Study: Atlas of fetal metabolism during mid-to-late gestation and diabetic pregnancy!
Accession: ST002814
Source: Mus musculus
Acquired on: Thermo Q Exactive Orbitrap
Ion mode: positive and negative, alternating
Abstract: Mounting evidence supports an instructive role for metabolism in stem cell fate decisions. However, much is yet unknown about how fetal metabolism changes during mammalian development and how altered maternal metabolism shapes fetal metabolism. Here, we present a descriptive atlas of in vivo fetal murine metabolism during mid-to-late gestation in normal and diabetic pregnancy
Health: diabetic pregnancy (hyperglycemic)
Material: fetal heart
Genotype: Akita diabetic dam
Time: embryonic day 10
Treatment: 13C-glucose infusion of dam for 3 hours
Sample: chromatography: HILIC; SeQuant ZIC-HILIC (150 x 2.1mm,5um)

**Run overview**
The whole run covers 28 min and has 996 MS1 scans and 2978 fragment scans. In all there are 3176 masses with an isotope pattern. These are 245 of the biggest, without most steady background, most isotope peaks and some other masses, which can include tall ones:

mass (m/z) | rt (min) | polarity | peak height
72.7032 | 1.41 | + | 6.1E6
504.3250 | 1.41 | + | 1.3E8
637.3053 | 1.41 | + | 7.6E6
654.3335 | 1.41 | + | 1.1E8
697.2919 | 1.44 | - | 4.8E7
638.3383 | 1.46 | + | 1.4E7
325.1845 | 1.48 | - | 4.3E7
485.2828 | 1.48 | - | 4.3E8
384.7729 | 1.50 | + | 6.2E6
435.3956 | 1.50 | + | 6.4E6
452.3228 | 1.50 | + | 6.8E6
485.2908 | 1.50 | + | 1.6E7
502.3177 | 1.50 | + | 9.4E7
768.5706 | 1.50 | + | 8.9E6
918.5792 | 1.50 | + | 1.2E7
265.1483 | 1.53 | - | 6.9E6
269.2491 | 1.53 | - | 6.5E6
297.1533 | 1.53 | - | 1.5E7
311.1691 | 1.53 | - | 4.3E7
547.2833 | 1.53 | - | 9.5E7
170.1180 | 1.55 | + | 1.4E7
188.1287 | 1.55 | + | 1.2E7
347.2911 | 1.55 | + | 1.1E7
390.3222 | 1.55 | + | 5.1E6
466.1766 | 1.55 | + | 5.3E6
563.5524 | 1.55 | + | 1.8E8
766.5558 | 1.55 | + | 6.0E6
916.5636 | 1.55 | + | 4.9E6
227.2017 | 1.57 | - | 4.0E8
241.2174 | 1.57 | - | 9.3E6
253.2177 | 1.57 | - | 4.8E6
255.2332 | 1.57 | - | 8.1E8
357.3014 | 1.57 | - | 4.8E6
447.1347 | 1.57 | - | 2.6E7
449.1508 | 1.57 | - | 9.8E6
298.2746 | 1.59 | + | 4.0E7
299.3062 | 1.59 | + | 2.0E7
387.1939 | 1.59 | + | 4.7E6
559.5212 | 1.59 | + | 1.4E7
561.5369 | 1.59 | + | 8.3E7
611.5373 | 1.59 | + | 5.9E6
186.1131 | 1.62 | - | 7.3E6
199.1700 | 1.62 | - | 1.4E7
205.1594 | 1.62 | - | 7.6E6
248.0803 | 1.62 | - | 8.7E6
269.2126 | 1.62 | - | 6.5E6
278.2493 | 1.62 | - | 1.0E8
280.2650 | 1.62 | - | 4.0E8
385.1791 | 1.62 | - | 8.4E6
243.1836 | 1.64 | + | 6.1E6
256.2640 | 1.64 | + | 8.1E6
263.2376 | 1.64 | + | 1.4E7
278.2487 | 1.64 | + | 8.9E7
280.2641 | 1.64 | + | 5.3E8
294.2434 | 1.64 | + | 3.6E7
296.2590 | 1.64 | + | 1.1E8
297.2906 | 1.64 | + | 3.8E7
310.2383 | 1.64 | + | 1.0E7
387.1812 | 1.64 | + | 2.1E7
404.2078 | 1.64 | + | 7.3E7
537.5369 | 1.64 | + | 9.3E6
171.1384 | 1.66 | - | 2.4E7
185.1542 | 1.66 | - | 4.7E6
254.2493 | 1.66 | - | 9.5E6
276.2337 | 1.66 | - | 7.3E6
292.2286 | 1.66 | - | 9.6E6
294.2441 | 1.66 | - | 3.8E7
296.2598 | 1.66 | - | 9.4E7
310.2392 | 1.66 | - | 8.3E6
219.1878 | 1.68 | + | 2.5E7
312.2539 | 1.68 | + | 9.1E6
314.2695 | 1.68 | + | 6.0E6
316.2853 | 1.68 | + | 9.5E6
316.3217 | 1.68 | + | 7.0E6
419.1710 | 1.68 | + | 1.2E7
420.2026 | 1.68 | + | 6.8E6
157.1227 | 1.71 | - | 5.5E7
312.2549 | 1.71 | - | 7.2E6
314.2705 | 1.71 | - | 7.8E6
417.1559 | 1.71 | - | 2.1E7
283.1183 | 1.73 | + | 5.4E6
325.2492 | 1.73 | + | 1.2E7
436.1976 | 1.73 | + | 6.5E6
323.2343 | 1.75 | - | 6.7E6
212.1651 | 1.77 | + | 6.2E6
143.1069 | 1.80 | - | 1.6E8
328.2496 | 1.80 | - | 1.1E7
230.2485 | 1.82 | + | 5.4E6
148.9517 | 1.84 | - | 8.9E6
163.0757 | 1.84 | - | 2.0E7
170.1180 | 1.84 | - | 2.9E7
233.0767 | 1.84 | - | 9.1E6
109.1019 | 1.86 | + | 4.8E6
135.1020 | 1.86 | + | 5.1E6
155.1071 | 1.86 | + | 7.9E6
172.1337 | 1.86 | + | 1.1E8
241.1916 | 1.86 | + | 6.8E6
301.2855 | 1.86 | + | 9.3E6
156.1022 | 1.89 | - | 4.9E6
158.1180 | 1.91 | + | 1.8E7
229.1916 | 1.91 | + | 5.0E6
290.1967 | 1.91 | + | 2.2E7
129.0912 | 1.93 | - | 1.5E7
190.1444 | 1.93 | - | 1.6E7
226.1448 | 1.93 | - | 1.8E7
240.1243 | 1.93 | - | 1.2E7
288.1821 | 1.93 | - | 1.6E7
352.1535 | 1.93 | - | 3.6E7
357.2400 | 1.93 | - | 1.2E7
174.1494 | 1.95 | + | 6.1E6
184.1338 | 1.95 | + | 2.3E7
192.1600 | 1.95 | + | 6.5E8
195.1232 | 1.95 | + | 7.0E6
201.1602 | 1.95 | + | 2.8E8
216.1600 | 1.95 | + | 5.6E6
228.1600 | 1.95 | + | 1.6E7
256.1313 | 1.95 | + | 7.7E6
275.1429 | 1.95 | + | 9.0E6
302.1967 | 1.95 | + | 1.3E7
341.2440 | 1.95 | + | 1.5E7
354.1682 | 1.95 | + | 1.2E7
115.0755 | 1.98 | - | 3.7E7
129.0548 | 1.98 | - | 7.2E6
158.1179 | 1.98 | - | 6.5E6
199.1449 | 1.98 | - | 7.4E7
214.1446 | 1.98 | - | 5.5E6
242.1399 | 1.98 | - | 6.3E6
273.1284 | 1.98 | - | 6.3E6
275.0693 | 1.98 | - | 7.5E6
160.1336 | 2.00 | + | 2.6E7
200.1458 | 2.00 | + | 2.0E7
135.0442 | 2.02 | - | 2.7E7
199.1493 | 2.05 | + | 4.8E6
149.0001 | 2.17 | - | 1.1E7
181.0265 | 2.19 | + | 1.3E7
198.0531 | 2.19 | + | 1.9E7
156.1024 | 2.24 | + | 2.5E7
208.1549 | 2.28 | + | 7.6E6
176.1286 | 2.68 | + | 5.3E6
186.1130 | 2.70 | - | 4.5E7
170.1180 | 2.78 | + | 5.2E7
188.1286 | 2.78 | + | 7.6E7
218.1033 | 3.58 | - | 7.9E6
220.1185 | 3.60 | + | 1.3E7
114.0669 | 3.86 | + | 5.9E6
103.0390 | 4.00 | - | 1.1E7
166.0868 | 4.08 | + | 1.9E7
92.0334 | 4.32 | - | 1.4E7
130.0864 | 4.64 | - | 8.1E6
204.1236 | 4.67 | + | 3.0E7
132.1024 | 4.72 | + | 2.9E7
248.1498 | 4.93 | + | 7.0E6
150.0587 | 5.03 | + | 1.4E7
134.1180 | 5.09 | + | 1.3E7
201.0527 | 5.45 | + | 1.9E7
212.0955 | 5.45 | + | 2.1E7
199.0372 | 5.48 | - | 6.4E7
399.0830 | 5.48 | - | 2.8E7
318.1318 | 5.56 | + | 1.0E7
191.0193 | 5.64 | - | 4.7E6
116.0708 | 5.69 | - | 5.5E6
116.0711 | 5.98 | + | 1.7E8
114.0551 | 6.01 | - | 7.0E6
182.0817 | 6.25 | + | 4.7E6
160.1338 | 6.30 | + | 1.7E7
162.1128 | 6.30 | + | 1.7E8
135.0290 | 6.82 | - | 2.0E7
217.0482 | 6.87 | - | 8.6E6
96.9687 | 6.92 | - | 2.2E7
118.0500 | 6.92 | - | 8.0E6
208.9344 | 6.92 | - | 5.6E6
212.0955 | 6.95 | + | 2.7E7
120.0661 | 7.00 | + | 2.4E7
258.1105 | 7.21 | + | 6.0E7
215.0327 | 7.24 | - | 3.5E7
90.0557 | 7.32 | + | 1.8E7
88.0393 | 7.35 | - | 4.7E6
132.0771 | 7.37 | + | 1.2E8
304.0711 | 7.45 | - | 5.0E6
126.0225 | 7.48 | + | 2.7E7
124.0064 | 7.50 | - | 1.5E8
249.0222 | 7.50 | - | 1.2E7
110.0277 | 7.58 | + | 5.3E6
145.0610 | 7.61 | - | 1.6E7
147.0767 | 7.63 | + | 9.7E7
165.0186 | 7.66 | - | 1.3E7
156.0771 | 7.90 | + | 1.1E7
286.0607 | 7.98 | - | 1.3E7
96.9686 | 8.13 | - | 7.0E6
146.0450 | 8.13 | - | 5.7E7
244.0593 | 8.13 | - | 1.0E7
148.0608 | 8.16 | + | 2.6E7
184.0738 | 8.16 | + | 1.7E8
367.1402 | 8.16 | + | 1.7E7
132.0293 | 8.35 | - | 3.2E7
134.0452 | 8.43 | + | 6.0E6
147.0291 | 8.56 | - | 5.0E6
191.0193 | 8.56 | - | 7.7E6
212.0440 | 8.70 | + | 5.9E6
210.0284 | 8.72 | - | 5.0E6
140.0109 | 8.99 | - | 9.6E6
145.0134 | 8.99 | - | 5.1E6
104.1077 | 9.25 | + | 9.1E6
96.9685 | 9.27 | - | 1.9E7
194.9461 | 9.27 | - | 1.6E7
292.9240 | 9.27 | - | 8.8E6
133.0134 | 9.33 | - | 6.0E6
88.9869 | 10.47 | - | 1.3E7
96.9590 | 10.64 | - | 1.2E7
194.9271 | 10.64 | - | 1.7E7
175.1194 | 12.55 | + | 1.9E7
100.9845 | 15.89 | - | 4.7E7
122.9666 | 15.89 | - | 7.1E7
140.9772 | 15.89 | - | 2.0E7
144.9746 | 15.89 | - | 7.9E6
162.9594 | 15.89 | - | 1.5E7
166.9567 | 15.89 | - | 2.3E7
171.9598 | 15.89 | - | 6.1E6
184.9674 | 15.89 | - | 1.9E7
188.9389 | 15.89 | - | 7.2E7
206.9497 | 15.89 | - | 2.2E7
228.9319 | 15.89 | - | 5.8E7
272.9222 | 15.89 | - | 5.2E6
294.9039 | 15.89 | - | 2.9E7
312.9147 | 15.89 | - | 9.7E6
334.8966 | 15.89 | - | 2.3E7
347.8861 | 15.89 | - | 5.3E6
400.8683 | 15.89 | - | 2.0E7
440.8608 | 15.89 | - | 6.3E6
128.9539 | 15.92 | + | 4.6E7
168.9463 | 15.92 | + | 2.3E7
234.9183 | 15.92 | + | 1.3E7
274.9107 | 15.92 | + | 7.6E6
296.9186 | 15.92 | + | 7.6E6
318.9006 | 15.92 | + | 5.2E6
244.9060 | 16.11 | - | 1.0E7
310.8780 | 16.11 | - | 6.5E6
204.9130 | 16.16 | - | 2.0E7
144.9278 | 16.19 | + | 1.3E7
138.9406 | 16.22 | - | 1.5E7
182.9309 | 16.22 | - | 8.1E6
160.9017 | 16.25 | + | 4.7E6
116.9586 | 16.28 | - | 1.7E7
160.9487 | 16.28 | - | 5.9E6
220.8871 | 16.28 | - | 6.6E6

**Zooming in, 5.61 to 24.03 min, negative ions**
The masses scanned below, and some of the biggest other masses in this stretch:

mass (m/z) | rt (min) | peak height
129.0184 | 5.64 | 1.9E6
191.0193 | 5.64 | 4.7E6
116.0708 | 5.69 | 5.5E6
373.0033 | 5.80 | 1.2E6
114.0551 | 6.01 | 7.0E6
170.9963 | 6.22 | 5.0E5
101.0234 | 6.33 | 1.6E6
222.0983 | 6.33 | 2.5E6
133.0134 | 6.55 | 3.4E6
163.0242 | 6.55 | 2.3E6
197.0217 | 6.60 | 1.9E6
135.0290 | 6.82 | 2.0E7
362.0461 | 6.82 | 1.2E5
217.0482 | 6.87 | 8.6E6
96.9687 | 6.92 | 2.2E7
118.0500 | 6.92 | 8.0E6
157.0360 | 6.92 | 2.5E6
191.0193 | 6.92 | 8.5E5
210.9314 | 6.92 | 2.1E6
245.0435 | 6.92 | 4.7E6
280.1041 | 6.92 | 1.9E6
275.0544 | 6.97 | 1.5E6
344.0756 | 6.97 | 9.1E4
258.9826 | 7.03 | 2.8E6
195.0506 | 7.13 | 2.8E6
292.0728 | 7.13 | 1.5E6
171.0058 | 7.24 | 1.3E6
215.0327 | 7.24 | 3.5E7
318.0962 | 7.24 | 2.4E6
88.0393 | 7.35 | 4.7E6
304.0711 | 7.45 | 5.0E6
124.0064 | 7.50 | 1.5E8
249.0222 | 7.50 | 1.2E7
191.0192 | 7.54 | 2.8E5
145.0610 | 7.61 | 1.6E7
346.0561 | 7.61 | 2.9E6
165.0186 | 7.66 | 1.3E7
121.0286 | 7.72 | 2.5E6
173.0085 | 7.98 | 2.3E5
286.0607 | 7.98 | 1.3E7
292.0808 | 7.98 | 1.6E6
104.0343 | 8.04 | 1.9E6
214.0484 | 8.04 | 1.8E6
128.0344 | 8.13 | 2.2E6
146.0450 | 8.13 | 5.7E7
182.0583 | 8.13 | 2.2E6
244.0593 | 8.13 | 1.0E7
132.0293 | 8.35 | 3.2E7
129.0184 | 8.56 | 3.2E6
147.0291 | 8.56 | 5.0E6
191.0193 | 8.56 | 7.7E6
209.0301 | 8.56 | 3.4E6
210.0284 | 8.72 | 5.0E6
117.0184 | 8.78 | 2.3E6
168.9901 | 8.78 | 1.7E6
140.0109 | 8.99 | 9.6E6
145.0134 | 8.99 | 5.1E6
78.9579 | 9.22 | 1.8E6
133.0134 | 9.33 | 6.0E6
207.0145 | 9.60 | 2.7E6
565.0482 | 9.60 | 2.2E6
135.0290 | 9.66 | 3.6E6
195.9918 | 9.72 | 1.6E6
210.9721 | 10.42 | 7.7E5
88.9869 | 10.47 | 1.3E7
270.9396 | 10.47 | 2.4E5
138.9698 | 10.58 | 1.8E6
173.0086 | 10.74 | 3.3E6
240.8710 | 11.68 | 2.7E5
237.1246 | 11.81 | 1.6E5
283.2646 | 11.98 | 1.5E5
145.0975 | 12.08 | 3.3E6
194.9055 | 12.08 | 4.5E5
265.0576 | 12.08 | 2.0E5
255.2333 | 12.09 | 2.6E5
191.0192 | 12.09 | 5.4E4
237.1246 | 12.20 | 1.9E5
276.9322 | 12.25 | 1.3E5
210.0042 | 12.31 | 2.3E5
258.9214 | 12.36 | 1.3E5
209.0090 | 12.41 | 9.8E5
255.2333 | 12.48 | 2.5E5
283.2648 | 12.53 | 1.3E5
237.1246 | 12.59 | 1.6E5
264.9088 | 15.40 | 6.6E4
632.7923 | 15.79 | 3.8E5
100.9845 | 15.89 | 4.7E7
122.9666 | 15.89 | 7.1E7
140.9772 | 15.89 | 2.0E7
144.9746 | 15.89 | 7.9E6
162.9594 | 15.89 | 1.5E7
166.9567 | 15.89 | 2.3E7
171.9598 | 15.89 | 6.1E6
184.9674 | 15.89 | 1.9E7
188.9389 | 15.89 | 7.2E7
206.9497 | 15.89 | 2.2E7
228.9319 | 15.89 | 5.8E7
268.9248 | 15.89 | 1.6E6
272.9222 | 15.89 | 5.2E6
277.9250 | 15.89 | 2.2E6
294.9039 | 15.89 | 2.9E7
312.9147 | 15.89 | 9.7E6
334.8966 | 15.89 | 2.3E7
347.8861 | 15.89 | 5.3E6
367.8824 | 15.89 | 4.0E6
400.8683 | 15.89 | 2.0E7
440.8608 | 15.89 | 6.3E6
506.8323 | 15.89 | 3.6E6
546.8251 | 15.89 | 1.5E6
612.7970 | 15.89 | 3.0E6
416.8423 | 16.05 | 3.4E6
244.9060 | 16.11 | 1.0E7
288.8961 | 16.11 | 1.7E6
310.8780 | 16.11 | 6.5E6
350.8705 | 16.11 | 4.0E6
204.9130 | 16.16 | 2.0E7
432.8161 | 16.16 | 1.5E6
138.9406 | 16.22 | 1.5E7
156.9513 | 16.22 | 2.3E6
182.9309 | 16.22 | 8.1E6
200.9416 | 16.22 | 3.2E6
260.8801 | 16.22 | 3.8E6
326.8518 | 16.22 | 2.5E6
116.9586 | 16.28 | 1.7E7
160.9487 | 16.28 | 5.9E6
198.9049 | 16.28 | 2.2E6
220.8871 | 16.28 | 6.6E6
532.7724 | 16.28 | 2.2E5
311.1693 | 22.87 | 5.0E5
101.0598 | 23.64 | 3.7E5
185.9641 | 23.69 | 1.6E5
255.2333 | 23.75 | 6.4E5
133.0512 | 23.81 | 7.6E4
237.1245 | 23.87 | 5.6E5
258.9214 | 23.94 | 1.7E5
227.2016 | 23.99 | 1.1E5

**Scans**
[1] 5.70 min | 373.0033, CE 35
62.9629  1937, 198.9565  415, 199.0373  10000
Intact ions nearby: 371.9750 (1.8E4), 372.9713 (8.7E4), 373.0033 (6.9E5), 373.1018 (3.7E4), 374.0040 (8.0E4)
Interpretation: Candidate ion formulas, none certain: C9H15N2O8P2S- 0.14. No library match.

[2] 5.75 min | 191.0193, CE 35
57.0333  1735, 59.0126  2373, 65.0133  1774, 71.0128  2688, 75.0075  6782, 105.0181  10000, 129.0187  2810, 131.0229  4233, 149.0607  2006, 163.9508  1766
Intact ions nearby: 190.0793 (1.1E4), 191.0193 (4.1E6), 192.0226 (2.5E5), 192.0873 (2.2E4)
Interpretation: Mass differences fit C3H2O3 to 105.0181. Tentative composition C6H7O7-. This scan alone may not settle the call.

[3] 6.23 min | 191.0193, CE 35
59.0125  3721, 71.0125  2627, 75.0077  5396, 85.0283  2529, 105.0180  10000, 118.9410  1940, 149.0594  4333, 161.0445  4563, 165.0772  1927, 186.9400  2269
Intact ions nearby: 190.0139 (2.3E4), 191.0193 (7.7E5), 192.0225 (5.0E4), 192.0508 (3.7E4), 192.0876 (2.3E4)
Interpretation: Mass differences fit C3H2O3 to 105.0180. The ion is C6H7O7-. This scan alone may not settle the call.

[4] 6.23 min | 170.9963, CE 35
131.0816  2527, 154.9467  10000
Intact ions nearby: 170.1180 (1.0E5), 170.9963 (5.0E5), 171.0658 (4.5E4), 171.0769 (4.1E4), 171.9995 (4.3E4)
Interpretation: Likely inorganic or metal-containing ion.

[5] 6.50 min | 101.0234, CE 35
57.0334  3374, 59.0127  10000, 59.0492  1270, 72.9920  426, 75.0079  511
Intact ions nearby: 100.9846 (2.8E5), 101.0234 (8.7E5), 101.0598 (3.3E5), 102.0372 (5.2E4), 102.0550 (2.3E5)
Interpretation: Mass differences fit C2H2O to 59.0127, CO2 to 57.0334. No formula scored well. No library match.

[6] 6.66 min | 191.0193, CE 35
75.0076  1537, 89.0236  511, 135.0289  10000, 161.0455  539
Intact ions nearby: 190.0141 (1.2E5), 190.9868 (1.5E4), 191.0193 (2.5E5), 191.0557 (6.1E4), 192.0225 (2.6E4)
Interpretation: The ion is C6H7O7-. This scan alone may not settle the call.

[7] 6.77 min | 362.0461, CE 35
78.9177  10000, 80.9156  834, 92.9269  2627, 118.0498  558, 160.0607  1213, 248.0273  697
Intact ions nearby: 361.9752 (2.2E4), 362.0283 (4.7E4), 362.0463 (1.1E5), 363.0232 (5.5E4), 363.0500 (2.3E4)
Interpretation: Likely inorganic or metal-containing ion.

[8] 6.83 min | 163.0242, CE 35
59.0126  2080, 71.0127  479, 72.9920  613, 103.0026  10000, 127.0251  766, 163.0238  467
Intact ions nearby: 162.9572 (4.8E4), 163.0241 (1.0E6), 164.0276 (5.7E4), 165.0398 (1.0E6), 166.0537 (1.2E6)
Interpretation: Mass differences fit C2H4O2 to 103.0026. The ion is C5H7O6-.

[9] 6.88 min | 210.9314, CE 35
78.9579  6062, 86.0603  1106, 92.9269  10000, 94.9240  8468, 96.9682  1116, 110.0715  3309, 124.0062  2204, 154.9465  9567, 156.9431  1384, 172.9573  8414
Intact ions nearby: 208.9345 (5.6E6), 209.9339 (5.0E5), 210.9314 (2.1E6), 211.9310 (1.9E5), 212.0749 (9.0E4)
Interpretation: Likely inorganic or metal-containing ion.

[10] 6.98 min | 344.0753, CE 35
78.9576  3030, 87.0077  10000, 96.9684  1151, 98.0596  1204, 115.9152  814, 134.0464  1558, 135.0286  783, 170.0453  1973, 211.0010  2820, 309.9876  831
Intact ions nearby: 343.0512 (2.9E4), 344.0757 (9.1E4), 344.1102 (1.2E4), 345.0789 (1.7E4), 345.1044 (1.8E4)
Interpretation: The ion is C11H19ClNO9-. This ion alone may not settle the call.

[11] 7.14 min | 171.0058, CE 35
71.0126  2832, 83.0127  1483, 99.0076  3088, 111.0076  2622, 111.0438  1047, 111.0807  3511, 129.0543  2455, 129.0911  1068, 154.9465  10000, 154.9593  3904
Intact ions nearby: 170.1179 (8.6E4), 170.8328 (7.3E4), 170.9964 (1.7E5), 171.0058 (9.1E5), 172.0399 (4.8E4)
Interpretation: The ion is C3H8O6P-. This scan alone may not settle the call. Some main peaks are unassigned, so the spectrum may be mixed.

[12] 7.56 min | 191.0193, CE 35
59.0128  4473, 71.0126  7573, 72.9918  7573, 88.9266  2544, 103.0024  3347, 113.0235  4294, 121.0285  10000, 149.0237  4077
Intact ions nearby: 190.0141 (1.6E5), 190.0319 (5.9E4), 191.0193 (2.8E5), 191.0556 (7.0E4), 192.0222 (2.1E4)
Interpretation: The ion is C6H7O7-. This scan alone may not settle the call.

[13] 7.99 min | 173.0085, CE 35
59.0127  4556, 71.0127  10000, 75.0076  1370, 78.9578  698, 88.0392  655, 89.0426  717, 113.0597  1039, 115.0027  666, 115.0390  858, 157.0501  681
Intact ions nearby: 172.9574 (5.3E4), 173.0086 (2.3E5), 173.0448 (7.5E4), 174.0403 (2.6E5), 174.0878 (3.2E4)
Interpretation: Tentative composition C6H5O6-. This scan alone may not settle the call.

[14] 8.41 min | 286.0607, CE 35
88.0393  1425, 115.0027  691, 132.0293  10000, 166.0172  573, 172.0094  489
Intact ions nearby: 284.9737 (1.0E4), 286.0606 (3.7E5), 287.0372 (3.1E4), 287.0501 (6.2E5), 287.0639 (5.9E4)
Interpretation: Tentative composition C8H16NO8S-. This scan alone may not settle the call.

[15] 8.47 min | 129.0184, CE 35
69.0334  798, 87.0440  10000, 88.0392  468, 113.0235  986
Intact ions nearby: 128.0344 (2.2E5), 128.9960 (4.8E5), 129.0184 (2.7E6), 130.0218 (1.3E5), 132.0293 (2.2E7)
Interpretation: Tentative composition C5H5O4-. Some main peaks are unassigned, so the spectrum may be mixed.

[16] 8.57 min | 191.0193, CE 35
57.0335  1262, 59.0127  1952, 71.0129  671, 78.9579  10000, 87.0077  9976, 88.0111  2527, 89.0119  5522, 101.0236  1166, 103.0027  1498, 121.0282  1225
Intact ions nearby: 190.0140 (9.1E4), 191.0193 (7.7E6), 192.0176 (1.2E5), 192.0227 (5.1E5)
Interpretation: Likely formula C6H8O7 ([M-H]-, ion C6H7O7-). Some main peaks are unassigned, so the spectrum may be mixed.

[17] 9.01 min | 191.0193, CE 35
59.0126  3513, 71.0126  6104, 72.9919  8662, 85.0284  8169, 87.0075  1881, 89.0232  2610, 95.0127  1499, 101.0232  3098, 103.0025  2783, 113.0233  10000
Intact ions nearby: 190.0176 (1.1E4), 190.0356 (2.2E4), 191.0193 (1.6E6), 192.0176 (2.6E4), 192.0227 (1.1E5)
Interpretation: Tentative composition C6H7O7-.

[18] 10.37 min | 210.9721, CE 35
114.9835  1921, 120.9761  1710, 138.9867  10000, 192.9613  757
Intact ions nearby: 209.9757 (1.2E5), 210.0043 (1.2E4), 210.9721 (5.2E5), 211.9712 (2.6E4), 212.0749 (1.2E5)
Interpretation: Likely inorganic or metal-containing ion.

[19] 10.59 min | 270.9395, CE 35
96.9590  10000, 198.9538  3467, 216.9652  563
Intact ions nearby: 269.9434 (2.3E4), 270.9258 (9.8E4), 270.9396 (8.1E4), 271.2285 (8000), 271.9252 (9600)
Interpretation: Likely inorganic or metal-containing ion. The spectrum may be mixed.

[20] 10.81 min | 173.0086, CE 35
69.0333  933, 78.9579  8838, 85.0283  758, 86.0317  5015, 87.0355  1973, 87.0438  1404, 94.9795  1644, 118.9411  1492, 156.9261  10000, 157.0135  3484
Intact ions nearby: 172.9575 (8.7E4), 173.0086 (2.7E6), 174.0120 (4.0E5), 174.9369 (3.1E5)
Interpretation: The ion is C6H5O6-. This scan alone may not settle the call. Some main peaks are unassigned, so the spectrum may be mixed.

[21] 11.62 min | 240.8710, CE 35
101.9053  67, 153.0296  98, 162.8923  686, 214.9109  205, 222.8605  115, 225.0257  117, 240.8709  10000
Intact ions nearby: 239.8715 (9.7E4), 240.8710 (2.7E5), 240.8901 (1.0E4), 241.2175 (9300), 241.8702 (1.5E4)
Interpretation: Likely inorganic or metal-containing ion. This scan alone may not settle the call.

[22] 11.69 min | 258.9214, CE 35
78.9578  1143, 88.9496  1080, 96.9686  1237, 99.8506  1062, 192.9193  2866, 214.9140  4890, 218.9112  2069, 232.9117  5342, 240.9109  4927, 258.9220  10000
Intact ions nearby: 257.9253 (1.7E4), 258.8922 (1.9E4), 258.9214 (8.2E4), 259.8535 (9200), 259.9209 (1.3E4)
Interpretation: Likely inorganic or metal-containing ion.

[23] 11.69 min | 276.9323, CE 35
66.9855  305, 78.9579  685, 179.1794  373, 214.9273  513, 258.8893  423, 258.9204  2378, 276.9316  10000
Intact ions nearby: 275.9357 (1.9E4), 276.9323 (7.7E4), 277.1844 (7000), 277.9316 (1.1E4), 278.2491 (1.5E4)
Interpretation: Likely inorganic or metal-containing ion.

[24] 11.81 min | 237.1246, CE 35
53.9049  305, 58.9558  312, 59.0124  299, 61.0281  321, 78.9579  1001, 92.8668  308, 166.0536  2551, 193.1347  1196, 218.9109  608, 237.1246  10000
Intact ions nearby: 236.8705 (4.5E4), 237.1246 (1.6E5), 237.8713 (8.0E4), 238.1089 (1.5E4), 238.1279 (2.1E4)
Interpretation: Mass differences fit CO2 to 193.1347. Tentative composition C12H17N2O3-. This scan alone may not settle the call. The spectrum may be mixed.

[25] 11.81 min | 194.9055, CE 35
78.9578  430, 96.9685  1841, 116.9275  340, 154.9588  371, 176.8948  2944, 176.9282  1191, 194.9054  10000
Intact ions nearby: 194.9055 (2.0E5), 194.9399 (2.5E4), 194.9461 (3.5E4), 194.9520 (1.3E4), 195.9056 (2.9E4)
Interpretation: Likely inorganic or metal-containing ion.

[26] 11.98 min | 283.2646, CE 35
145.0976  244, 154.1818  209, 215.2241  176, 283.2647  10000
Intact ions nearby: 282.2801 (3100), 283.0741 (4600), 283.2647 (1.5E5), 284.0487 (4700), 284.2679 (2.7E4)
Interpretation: The ion is C18H35O2-.

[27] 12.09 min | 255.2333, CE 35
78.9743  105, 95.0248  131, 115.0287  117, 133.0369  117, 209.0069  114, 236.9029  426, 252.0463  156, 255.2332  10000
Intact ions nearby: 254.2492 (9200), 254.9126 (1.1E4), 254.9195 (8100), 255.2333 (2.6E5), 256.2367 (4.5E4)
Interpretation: Tentative composition C16H31O2-.

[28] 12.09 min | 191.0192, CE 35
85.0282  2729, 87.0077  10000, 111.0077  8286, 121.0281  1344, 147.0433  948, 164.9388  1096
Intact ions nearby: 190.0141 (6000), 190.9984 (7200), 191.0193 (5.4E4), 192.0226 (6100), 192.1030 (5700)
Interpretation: The ion is C6H7O7-. This scan alone may not settle the call.

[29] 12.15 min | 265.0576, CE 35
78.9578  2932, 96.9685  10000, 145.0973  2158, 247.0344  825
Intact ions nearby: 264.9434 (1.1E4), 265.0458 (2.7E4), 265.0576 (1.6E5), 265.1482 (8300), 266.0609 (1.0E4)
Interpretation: Likely inorganic or metal-containing ion.

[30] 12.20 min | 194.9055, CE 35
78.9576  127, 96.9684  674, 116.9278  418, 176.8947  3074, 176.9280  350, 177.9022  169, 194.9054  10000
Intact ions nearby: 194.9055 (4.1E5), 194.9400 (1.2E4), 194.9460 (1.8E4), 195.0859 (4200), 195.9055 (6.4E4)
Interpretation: Likely inorganic or metal-containing ion.

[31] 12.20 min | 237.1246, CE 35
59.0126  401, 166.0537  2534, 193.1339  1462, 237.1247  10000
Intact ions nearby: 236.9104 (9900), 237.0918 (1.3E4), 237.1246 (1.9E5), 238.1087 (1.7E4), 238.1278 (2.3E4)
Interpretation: Tentative composition C12H17N2O3-. This scan alone may not settle the call.

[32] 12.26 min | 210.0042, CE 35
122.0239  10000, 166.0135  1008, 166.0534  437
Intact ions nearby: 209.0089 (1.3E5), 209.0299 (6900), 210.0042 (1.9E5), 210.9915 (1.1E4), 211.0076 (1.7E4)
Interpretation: Likely formula C8H5NO6 ([M-H]-, ion C8H4NO6-).

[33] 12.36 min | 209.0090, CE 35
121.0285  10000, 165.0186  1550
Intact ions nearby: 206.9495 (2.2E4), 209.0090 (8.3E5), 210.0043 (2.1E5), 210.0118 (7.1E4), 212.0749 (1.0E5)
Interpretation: Mass differences fit CO2 to 165.0186. Tentative composition C9H5O6-. This scan alone may not settle the call.

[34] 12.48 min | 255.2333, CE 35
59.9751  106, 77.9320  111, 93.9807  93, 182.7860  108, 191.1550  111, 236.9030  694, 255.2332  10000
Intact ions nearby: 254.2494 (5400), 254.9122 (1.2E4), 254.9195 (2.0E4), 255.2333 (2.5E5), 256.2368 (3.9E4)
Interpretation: Tentative composition C16H31O2-.

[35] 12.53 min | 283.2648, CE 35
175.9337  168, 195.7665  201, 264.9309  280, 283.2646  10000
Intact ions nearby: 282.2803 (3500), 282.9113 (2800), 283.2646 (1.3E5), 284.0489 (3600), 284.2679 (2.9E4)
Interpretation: Tentative composition C18H35O2-.

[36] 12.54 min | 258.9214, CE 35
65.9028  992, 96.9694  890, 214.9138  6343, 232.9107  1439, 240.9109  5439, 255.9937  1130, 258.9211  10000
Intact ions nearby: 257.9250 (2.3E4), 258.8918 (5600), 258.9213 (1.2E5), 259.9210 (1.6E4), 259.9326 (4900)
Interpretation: Likely inorganic or metal-containing ion.

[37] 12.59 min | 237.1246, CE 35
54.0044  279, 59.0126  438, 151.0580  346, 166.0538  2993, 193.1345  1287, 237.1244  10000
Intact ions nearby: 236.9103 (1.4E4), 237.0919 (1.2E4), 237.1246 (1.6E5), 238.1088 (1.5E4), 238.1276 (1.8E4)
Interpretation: Mass differences fit CO2 to 193.1345. Tentative composition C12H17N2O3-. This scan alone may not settle the call.

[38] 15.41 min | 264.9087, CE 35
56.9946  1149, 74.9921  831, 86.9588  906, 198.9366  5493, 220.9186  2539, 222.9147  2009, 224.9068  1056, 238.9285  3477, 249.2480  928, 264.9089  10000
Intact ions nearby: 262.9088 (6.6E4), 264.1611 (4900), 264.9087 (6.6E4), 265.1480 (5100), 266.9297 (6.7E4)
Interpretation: Likely inorganic or metal-containing ion.

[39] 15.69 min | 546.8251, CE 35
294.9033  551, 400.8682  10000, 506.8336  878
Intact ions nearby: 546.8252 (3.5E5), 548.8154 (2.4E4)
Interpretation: Likely inorganic or metal-containing ion.

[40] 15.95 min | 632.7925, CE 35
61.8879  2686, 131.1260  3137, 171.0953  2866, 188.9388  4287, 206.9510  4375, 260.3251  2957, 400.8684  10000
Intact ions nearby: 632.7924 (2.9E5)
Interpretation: Likely inorganic or metal-containing ion.

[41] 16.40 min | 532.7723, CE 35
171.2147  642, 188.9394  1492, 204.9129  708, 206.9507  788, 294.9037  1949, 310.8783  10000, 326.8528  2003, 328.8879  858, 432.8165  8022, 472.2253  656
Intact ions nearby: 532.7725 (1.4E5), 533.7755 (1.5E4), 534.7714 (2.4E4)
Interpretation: Likely inorganic or metal-containing ion.

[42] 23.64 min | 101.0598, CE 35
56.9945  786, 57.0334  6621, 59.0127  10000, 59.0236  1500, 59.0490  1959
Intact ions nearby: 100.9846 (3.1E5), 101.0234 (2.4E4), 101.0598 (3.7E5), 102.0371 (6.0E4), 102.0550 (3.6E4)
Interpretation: Mass differences fit C2H2O to 59.0490, C3H6 to 59.0127. No formula scored well. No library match.

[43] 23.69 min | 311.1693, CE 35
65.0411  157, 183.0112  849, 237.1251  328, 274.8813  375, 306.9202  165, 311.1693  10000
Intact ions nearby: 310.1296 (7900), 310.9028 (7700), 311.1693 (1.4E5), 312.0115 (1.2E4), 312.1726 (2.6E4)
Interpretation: Tentative composition C17H27O3S-. This scan alone may not settle the call.

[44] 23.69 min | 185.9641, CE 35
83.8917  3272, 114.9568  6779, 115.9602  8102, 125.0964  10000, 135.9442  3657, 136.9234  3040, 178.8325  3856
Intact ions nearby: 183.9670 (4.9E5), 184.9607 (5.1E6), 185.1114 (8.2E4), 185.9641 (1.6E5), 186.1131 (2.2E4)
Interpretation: Likely inorganic or metal-containing ion.

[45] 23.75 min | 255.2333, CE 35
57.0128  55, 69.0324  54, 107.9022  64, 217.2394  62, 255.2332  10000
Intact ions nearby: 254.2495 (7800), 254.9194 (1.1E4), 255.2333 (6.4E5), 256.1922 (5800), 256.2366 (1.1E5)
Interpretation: Tentative composition C16H31O2-.

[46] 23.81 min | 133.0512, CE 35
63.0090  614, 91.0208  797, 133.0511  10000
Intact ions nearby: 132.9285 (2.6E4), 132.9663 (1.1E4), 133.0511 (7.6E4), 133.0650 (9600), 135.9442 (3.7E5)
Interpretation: The ion is C5H9O4-. This scan alone may not settle the call.

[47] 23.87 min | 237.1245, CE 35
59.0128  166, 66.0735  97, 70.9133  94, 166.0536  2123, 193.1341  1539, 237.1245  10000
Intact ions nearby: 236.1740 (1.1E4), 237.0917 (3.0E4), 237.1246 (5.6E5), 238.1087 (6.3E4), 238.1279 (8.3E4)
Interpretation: Mass differences fit CO2 to 193.1341. Tentative composition C12H17N2O3-. This scan alone may not settle the call.

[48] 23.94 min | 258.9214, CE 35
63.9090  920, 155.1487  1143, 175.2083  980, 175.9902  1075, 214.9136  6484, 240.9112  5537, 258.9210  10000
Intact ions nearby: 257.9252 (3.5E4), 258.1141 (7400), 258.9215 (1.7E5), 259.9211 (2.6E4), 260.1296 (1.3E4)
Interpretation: Likely inorganic or metal-containing ion.

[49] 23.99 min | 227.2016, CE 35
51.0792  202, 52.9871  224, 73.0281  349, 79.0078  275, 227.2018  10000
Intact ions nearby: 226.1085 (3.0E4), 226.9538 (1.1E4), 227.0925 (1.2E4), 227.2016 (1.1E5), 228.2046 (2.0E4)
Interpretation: Tentative composition C14H27O2-.

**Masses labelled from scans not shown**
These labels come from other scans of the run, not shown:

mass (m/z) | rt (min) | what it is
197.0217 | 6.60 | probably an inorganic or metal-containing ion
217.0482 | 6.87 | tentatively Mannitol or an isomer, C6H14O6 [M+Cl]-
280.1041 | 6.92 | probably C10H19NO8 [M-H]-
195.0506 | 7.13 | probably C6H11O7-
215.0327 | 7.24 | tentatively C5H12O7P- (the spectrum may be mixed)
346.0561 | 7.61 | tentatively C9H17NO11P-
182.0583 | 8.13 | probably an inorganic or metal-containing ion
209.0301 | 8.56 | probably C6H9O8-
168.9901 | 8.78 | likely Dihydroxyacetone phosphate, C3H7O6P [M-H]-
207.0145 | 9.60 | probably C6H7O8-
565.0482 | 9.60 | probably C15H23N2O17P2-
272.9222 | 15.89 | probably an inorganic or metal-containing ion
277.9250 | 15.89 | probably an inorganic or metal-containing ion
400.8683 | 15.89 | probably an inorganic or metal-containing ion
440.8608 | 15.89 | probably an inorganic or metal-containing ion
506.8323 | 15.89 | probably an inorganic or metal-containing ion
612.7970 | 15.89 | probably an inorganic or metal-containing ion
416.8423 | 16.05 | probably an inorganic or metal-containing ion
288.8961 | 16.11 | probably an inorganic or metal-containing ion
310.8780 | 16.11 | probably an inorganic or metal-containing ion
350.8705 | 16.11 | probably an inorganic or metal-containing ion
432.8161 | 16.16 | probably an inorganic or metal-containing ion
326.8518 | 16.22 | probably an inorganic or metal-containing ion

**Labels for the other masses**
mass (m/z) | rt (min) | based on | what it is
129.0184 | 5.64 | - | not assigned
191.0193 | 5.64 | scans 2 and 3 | tentatively C6H7O7-
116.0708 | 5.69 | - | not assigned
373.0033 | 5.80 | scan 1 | not assigned
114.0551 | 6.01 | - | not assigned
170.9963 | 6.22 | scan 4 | probably an inorganic or metal-containing ion
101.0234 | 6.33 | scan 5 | not assigned
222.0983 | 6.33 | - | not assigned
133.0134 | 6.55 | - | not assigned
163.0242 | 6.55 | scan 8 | probably C5H7O6-
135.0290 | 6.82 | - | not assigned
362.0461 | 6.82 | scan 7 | probably an inorganic or metal-containing ion
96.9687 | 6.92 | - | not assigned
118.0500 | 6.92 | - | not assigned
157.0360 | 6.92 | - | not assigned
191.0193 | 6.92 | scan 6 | probably C6H7O7-
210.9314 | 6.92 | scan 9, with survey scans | probably an isotope peak of 208.9344
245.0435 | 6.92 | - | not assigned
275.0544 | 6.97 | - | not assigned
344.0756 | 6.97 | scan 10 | probably C11H19ClNO9-
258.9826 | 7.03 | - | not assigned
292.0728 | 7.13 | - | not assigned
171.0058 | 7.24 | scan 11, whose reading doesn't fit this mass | not assigned
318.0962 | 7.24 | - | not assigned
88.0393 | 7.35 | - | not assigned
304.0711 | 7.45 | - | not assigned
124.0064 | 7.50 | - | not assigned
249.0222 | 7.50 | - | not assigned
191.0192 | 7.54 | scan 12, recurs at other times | probably C6H7O7- (perhaps background, or a peak's tail)
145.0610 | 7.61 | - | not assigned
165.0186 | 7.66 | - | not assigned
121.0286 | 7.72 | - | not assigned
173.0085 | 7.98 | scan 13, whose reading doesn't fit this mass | not assigned
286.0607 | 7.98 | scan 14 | tentatively C8H16NO8S-
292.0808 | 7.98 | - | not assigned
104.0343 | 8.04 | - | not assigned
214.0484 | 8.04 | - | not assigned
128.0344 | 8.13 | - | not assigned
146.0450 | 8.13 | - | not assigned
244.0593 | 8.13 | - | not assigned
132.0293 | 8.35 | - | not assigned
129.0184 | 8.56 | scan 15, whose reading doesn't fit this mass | not assigned
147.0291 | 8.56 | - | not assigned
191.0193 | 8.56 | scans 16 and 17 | probably C6H8O7 [M-H]- (the spectrum may be mixed)
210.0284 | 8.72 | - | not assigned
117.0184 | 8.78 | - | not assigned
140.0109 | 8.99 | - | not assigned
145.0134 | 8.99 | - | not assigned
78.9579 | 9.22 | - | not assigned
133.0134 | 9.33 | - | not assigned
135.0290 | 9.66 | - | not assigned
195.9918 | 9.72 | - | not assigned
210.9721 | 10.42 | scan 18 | probably an inorganic or metal-containing ion
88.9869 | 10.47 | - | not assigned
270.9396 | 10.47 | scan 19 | probably an inorganic or metal-containing ion
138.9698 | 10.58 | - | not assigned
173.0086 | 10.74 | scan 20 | probably C6H5O6- (the spectrum may be mixed)
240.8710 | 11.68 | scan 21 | probably an inorganic or metal-containing ion
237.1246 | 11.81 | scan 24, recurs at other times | tentatively C12H17N2O3- (the spectrum may be mixed) (perhaps background, or a peak's tail)
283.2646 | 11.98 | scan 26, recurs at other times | probably C18H35O2- (perhaps background, or a peak's tail)
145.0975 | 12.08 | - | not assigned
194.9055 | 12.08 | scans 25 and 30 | probably an inorganic or metal-containing ion
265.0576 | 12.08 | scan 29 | probably an inorganic or metal-containing ion
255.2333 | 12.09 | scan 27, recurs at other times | tentatively C16H31O2- (perhaps background, or a peak's tail)
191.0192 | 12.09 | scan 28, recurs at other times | probably C6H7O7- (perhaps background, or a peak's tail)
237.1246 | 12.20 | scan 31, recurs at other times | tentatively C12H17N2O3- (perhaps background, or a peak's tail)
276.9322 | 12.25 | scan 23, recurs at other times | probably an inorganic or metal-containing ion (perhaps background, or a peak's tail)
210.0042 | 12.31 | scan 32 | probably C8H5NO6 [M-H]-
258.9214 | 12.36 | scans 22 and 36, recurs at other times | probably an inorganic or metal-containing ion (perhaps background, or a peak's tail)
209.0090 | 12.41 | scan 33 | tentatively C9H5O6-
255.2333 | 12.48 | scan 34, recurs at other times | tentatively C16H31O2- (perhaps background, or a peak's tail)
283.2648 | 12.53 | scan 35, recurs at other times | tentatively C18H35O2- (perhaps background, or a peak's tail)
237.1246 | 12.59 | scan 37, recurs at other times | tentatively C12H17N2O3- (perhaps background, or a peak's tail)
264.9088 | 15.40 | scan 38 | probably an inorganic or metal-containing ion
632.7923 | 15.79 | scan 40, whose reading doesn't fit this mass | not assigned
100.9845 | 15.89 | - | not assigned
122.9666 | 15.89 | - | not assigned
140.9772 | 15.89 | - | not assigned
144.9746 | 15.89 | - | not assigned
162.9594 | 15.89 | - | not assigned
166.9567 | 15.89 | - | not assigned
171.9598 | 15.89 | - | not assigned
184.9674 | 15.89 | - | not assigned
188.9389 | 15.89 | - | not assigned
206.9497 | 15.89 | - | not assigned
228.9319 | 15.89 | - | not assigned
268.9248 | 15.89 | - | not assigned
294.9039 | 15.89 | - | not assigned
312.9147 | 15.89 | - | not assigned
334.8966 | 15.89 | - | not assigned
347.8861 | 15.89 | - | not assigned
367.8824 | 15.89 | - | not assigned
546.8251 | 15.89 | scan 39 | probably an inorganic or metal-containing ion
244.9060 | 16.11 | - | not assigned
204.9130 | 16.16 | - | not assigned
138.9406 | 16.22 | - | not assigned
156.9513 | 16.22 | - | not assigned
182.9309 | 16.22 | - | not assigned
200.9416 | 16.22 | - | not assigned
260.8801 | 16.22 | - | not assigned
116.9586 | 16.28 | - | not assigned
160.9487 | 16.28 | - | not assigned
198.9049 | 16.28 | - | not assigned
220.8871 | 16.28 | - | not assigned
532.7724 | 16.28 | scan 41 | probably an inorganic or metal-containing ion
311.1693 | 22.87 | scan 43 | tentatively C17H27O3S-
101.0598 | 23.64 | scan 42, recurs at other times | not assigned (perhaps background, or a peak's tail)
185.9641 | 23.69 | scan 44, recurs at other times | probably an inorganic or metal-containing ion (perhaps background, or a peak's tail)
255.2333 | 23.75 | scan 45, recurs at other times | tentatively C16H31O2- (perhaps background, or a peak's tail)
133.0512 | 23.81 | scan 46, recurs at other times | probably C5H9O4- (perhaps background, or a peak's tail)
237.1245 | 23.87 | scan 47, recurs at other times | tentatively C12H17N2O3- (perhaps background, or a peak's tail)
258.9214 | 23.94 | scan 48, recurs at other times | probably an inorganic or metal-containing ion (perhaps background, or a peak's tail)
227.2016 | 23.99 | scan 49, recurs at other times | tentatively C14H27O2- (perhaps background, or a peak's tail)